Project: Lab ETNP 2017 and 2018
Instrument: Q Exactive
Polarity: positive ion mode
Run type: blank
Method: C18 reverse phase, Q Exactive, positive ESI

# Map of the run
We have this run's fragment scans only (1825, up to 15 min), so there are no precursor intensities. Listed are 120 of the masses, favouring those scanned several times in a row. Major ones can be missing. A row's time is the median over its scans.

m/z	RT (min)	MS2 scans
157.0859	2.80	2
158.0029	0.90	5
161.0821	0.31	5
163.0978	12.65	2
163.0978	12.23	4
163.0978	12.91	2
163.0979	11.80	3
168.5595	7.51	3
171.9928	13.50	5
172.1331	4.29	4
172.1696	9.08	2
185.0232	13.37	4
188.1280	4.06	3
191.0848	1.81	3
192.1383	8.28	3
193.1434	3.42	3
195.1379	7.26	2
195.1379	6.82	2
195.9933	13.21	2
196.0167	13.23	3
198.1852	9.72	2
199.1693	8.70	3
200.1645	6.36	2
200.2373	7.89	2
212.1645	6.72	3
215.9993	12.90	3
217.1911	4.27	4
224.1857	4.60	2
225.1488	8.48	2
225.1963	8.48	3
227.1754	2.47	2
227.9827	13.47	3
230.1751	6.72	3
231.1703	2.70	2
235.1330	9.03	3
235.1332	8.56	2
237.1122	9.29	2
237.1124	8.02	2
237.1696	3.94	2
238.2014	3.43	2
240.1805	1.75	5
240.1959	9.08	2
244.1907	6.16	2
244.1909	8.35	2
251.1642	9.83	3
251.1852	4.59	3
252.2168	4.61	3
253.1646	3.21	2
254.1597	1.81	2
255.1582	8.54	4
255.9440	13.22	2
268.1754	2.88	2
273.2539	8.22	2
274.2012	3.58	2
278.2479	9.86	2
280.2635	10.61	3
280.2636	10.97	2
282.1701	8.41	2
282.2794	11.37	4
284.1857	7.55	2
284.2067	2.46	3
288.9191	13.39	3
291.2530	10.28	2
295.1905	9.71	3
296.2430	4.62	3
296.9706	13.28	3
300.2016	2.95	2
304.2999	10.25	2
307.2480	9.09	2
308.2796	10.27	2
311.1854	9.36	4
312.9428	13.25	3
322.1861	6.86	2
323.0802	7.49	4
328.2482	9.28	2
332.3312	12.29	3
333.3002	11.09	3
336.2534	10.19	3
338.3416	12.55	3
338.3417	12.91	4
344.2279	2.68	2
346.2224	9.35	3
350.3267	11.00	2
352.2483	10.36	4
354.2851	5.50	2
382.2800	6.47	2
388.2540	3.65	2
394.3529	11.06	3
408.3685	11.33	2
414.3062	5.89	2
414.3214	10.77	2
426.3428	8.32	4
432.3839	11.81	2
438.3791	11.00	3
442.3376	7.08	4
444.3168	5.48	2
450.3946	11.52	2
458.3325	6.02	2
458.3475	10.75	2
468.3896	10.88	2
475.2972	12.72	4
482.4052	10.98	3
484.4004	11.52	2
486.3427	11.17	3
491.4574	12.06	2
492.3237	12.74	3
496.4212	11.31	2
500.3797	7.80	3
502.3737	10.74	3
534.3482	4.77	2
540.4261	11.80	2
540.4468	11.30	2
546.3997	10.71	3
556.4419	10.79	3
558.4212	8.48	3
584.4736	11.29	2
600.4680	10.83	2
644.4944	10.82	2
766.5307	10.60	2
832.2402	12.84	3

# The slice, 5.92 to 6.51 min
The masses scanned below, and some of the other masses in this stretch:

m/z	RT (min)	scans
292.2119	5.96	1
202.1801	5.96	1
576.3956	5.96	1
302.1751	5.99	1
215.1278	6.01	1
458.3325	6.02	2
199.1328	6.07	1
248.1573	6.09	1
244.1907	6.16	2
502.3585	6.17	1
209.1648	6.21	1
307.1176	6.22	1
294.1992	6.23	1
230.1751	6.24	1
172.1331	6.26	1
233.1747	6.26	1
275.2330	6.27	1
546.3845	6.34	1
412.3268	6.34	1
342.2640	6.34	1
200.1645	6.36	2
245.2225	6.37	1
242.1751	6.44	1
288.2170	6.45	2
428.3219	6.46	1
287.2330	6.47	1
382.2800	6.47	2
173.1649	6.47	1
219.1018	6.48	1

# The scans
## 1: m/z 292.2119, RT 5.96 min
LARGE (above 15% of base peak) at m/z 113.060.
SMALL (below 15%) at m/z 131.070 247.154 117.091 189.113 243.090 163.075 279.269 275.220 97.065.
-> Likely formula C14H26O5 ([M+NH4]+, ion C14H30NO5+). Confidence 0.96.
Peak formulas, by exact mass: 247.154 C12H23O5+; 131.070 C6H11O3+; 113.060 C6H9O2+

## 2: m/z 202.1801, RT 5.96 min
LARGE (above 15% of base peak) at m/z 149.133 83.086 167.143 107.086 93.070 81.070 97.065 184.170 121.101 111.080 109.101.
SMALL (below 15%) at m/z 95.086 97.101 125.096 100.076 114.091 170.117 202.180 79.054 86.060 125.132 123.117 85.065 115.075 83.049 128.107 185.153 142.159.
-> Ion formula C11H24NO2+; adduct and structure open. Confidence 1.00.
Peak formulas, by exact mass: 202.180 C11H24NO2+ (precursor); 184.170 C11H22NO+; 167.143 C11H19O+; 149.133 C11H17+; 125.132 C9H17+; 125.096 C8H13O+; 123.117 C9H15+; 121.101 C9H13+; 115.075 C6H11O2+; 114.091 C6H12NO+; 111.080 C7H11O+; 109.101 C8H13+; 107.086 C8H11+; 100.076 C5H10NO+; 97.101 C7H13+; 97.065 C6H9O+; 95.086 C7H11+; 93.070 C7H9+; 86.060 C4H8NO+; 85.065 C5H9O+; 83.086 C6H11+; 81.070 C6H9+; 79.054 C6H7+

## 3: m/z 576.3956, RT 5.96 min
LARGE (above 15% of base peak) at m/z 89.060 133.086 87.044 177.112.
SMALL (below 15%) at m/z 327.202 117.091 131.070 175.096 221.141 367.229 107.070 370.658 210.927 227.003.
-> Likely formula C26H54O12 ([M+NH4]+, ion C26H58NO12+). Confidence 0.93. Class: Organooxygen compounds.
Peak formulas, by exact mass: 327.202 C14H31O8+; 177.112 C8H17O4+; 133.086 C6H13O3+; 117.091 C6H13O2+; 89.060 C4H9O2+; 87.044 C4H7O2+
Possible structures for C26H54O12 [M+NH4]+ (probability): COCCOCCOCCOCCOCCOCCOCCOCCOCCOCCOCCOC(C)C: 0.21; CCCOCCOCCOCCOCCOCCOCCOCCOCCOCCOCCOCCOC: 0.09; CCCOCCOCCOCCOCC(COCCOCCOCCOC)OCCOCCOCCOC: 0.04; not listed: 0.66

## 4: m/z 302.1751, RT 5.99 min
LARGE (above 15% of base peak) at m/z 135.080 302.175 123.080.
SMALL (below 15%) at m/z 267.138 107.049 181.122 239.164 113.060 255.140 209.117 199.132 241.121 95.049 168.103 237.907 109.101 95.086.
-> Ion formula C18H24NO3+; adduct and structure open. Confidence 1.00. Class: Benzene and substituted derivatives.
Peak formulas, by exact mass: 302.175 C18H24NO3+ (precursor); 267.138 C18H19O2+; 135.080 C9H11O+; 123.080 C8H11O+; 107.049 C7H7O+

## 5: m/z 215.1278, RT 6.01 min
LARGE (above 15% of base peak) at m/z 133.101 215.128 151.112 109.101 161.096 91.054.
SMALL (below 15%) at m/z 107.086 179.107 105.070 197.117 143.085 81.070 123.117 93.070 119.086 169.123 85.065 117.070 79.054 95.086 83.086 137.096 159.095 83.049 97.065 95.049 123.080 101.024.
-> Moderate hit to 2-Undecenedioic acid, O=C(O)C=CCCCCCCCC(=O)O; C11H18O4 as [M+H]+. The formula is firmer than the structure. Compound class: Lipids and lipid-like molecules > Fatty Acyls.
Peak formulas, by exact mass: 215.128 C11H19O4+ (precursor); 151.112 C10H15O+; 133.101 C10H13+; 123.117 C9H15+; 109.101 C8H13+; 107.086 C8H11+; 105.070 C8H9+; 95.049 C6H7O+; 93.070 C7H9+; 91.054 C7H7+; 85.065 C5H9O+; 83.049 C5H7O+; 81.070 C6H9+; 79.054 C6H7+

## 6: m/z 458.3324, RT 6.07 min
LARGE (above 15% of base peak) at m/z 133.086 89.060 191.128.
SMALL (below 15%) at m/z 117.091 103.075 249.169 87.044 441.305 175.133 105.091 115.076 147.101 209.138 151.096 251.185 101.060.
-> Likely formula C21H44O9 ([M+NH4]+, ion C21H48NO9+). Confidence 0.97.
Peak formulas, by exact mass: 191.128 C9H19O4+; 133.086 C6H13O3+; 117.091 C6H13O2+; 103.075 C5H11O2+; 89.060 C4H9O2+
Possible structures for C21H44O9 [M+NH4]+ (probability): CC(CO)OCC(C)OCC(C)OCC(C)OCC(C)OCCOCCOCCO (in silico): 0.09; CC(O)COC(C)COC(C)COC(C)COC(C)COCCOCCOCCO (in silico): 0.04; not listed: 0.87

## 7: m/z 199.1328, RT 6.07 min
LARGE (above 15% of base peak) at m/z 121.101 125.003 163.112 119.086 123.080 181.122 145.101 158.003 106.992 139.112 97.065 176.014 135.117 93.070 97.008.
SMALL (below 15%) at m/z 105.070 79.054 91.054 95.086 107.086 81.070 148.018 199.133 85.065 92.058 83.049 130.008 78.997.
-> Likely formula C11H18O3 ([M+H]+, ion C11H19O3+). Confidence 0.86.
Peak formulas, by exact mass: 199.133 C11H19O3+ (precursor); 181.122 C11H17O2+; 163.112 C11H15O+; 145.101 C11H13+; 139.112 C9H15O+; 135.117 C10H15+; 123.080 C8H11O+; 121.101 C9H13+; 119.086 C9H11+; 107.086 C8H11+; 105.070 C8H9+; 97.065 C6H9O+; 95.086 C7H11+; 93.070 C7H9+; 91.054 C7H7+; 81.070 C6H9+; 79.054 C6H7+

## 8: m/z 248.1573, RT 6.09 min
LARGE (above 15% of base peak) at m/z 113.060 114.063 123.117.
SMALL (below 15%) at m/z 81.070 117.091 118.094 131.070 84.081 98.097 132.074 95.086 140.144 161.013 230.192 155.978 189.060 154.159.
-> No confident match or formula.

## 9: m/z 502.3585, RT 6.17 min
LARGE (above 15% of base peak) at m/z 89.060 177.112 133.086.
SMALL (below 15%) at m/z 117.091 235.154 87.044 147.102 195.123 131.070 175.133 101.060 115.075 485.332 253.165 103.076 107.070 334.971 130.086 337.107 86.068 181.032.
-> Likely formula C23H48O10 ([M+NH4]+, ion C23H52NO10+). Confidence 0.91. Class: Organooxygen compounds.
Peak formulas, by exact mass: 235.154 C11H23O5+; 177.112 C8H17O4+; 147.102 C7H15O3+; 133.086 C6H13O3+; 117.091 C6H13O2+; 89.060 C4H9O2+; 87.044 C4H7O2+
Possible structures for C23H48O10 [M+NH4]+ (probability): CC(CO)OCC(C)OCC(C)OCC(C)OCC(C)OCCOCCOCCOCCO (in silico): 0.09; CC(O)COC(C)COC(C)COC(C)COC(C)COCCOCCOCCOCCO (in silico): 0.08; not listed: 0.83

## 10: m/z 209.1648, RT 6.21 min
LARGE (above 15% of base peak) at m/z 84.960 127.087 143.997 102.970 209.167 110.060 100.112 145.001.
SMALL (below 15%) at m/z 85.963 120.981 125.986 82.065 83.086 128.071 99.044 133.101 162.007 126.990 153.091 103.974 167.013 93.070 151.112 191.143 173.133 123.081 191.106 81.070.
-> Ion formula C12H21N2O+; adduct and structure open. Another ion of the same compound would help confirm this. Some main peaks are unassigned, so the spectrum may be mixed.

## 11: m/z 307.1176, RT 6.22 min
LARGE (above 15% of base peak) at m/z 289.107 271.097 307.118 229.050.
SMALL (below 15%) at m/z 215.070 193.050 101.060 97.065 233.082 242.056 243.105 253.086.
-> Likely formula C16H18O6 ([M+H]+, ion C16H19O6+). Confidence 0.92.
Peak formulas, by exact mass: 307.118 C16H19O6+ (precursor); 289.107 C16H17O5+; 271.097 C16H15O4+; 229.050 C13H9O4+; 215.070 C13H11O3+; 193.050 C10H9O4+

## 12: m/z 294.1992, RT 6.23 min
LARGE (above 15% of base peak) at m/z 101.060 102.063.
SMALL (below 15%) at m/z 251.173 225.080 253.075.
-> Likely formula C14H28O6 ([M+H]+, ion C14H29O6+). The selected precursor is its M+1 isotope peak. Confidence 0.76.

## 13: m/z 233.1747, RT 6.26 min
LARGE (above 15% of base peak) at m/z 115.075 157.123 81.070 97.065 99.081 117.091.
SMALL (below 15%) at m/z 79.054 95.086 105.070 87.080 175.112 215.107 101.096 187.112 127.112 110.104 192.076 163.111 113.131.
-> Ion formula C12H25O4+; adduct and structure open. Confidence 0.99.
Peak formulas, by exact mass: 157.123 C9H17O2+; 127.112 C8H15O+; 117.091 C6H13O2+; 115.075 C6H11O2+; 105.070 C8H9+; 101.096 C6H13O+; 99.081 C6H11O+; 97.065 C6H9O+; 95.086 C7H11+; 87.080 C5H11O+; 81.070 C6H9+; 79.054 C6H7+

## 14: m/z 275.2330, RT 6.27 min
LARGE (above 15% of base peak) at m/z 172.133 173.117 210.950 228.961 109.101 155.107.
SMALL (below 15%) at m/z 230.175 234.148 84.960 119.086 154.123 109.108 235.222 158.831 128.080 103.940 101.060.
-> Best ion formula, uncertain: C14H31N2O3+. Confidence 0.58.
Peak formulas, by exact mass: 230.175 C12H24NO3+; 173.117 C9H17O3+; 172.133 C9H18NO2+; 119.086 C9H11+; 109.101 C8H13+

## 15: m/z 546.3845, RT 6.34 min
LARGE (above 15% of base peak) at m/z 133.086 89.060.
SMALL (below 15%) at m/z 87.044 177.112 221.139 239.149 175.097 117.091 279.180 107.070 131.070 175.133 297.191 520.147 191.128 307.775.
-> Likely formula C25H52O11 ([M+NH4]+, ion C25H56NO11+). Confidence 0.96.
Peak formulas, by exact mass: 279.180 C13H27O6+; 239.149 C10H23O6+; 221.139 C10H21O5+; 177.112 C8H17O4+; 175.097 C8H15O4+; 133.086 C6H13O3+; 117.091 C6H13O2+; 89.060 C4H9O2+; 87.044 C4H7O2+
Possible structures for C25H52O11 [M+NH4]+ (probability): CC(CO)OCC(C)OCC(C)OCC(C)OCC(C)OCCOCCOCCOCCOCCO (in silico): 0.11; CC(O)COC(C)COC(C)COC(C)COC(C)COCCOCCOCCOCCOCCO (in silico): 0.05; not listed: 0.84

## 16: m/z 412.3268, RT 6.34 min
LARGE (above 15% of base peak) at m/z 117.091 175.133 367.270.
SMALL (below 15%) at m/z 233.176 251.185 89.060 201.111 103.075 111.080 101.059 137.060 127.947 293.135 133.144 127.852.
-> Best ion formula, uncertain: C20H46NO7+. Confidence 0.59.
Peak formulas, by exact mass: 367.270 C18H39O7+; 251.185 C12H27O5+; 201.111 C10H17O4+; 175.133 C9H19O3+; 137.060 C8H9O2+; 117.091 C6H13O2+; 111.080 C7H11O+; 103.075 C5H11O2+; 101.059 C5H9O2+; 89.060 C4H9O2+
Possible structures for C20H42O7 [M+NH4]+ (probability): CCOCC(C)OCC(C)OCC(C)OCC(C)OCC(C)OCC(C)O: 0.32; CCOC(C)COC(C)COC(C)COC(C)COC(C)COC(C)CO: 0.15; not listed: 0.53

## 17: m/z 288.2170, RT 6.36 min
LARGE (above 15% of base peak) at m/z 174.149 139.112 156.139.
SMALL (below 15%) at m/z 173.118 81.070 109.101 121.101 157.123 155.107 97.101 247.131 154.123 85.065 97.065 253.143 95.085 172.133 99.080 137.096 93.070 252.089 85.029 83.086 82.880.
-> Ion formula C15H30NO4+; adduct and structure open. Confidence 0.99.
Peak formulas, by exact mass: 174.149 C9H20NO2+; 173.118 C9H17O3+; 157.123 C9H17O2+; 156.139 C9H18NO+; 155.107 C9H15O2+; 154.123 C9H16NO+; 139.112 C9H15O+; 121.101 C9H13+; 109.101 C8H13+; 97.101 C7H13+; 97.065 C6H9O+; 85.065 C5H9O+; 81.070 C6H9+

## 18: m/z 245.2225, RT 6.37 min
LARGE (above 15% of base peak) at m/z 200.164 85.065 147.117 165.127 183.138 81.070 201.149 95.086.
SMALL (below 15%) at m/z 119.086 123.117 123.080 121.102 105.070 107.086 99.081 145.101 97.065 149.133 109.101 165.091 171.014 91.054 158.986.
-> Best ion formula, uncertain: C13H29N2O2+. Another ion of the same compound would help confirm this. Confidence 0.83.
Peak formulas, by exact mass: 200.164 C11H22NO2+; 149.133 C11H17+; 123.117 C9H15+; 123.080 C8H11O+; 121.102 C9H13+; 119.086 C9H11+; 109.101 C8H13+; 107.086 C8H11+; 105.070 C8H9+; 99.081 C6H11O+; 97.065 C6H9O+; 95.086 C7H11+; 85.065 C5H9O+; 81.070 C6H9+

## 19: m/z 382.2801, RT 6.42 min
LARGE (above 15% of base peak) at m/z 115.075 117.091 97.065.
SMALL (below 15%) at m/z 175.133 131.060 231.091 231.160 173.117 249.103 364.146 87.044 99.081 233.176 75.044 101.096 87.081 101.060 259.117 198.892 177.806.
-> Likely formula C18H36O7 ([M+NH4]+, ion C18H40NO7+). Confidence 0.98.
Peak formulas, by exact mass: 175.133 C9H19O3+; 173.117 C9H17O3+; 117.091 C6H13O2+; 115.075 C6H11O2+; 97.065 C6H9O+
Possible structures for C18H36O7 [M+NH4]+ (probability): CC(O)COC(C)COC(C)COC(C)COC(C)COCC1CO1 (in silico): 0.07; CC(O)COC(C)COCC(C)OCC(C)OCC1COC(C)(C)O1: 0.04; CC(=O)COCC(C)OCC(C)OCC(C)OCC(C)OCC(C)O (in silico): 0.03; not listed: 0.86

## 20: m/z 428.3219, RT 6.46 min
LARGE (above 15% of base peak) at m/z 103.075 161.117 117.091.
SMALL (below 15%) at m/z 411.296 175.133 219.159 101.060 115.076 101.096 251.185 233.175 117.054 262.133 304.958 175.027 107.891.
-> Likely formula C20H42O8 ([M+NH4]+, ion C20H46NO8+). Confidence 0.99. Class: Glycerolipids.
Peak formulas, by exact mass: 411.296 C20H43O8+; 219.159 C11H23O4+; 175.133 C9H19O3+; 161.117 C8H17O3+; 117.091 C6H13O2+; 115.076 C6H11O2+; 103.075 C5H11O2+; 101.060 C5H9O2+

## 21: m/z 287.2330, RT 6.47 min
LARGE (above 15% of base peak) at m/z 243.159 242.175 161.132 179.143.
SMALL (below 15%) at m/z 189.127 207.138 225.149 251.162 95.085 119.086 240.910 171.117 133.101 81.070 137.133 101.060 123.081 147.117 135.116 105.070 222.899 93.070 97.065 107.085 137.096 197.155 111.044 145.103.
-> Best ion formula, uncertain: C15H31N2O3+. Another ion of the same compound would help confirm this. Some main peaks are unassigned, so the spectrum may be mixed.

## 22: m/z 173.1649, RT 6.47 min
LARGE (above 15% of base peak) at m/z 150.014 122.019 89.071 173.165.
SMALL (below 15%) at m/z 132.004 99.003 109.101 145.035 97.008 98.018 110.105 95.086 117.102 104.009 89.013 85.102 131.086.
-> Ion formula C9H21N2O+; adduct and structure open. This scan alone may not settle the call. Some main peaks are unassigned, so the spectrum may be mixed.

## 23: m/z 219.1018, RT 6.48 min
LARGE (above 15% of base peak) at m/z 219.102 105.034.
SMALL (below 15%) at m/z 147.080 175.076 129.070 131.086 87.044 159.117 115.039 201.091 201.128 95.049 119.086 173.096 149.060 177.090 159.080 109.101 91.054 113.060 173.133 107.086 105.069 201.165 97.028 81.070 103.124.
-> Ion formula C13H15O3+; adduct and structure open. Confidence 1.00.
Peak formulas, by exact mass: 219.102 C13H15O3+ (precursor); 201.091 C13H13O2+; 175.076 C11H11O2+; 173.096 C12H13O+; 149.060 C9H9O2+; 147.080 C10H11O+; 131.086 C10H11+; 129.070 C10H9+; 119.086 C9H11+; 115.039 C5H7O3+; 105.034 C7H5O+; 95.049 C6H7O+; 87.044 C4H7O2+

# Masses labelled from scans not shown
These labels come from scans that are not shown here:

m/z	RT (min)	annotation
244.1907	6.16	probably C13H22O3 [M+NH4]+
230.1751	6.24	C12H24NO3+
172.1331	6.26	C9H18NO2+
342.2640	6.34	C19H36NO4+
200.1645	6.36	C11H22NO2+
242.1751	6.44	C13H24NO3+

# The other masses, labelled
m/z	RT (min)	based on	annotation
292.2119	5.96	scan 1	probably C14H26O5 [M+NH4]+
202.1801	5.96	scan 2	C11H24NO2+
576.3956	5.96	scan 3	probably C26H54O12 [M+NH4]+, in a PEG-type series, so probably a contaminant
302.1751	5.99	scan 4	C18H24NO3+
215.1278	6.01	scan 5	tentatively 2-Undecenedioic acid or an isomer, C11H18O4 [M+H]+
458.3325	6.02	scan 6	probably C21H44O9 [M+NH4]+, in a PEG-type series, so probably a contaminant
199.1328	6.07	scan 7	probably C11H18O3 [M+H]+
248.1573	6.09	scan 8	unassigned
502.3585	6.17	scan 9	probably C23H48O10 [M+NH4]+, in a PEG-type series, so probably a contaminant
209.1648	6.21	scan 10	probably C12H21N2O+ (the spectrum may be mixed)
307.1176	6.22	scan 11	probably C16H18O6 [M+H]+
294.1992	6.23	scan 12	perhaps an isotope peak of C14H29O6+
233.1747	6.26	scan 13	C12H25O4+
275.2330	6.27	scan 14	tentatively C14H31N2O3+
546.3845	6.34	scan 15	probably C25H52O11 [M+NH4]+, in a PEG-type series, so probably a contaminant
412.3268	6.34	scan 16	tentatively C20H46NO7+
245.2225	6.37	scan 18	tentatively C13H29N2O2+
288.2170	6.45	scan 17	C15H30NO4+
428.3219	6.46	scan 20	probably C20H42O8 [M+NH4]+
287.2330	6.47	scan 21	tentatively C15H31N2O3+ (the spectrum may be mixed)
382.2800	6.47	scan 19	probably C18H36O7 [M+NH4]+
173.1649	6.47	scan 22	probably C9H21N2O+ (the spectrum may be mixed)
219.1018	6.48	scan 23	C13H15O3+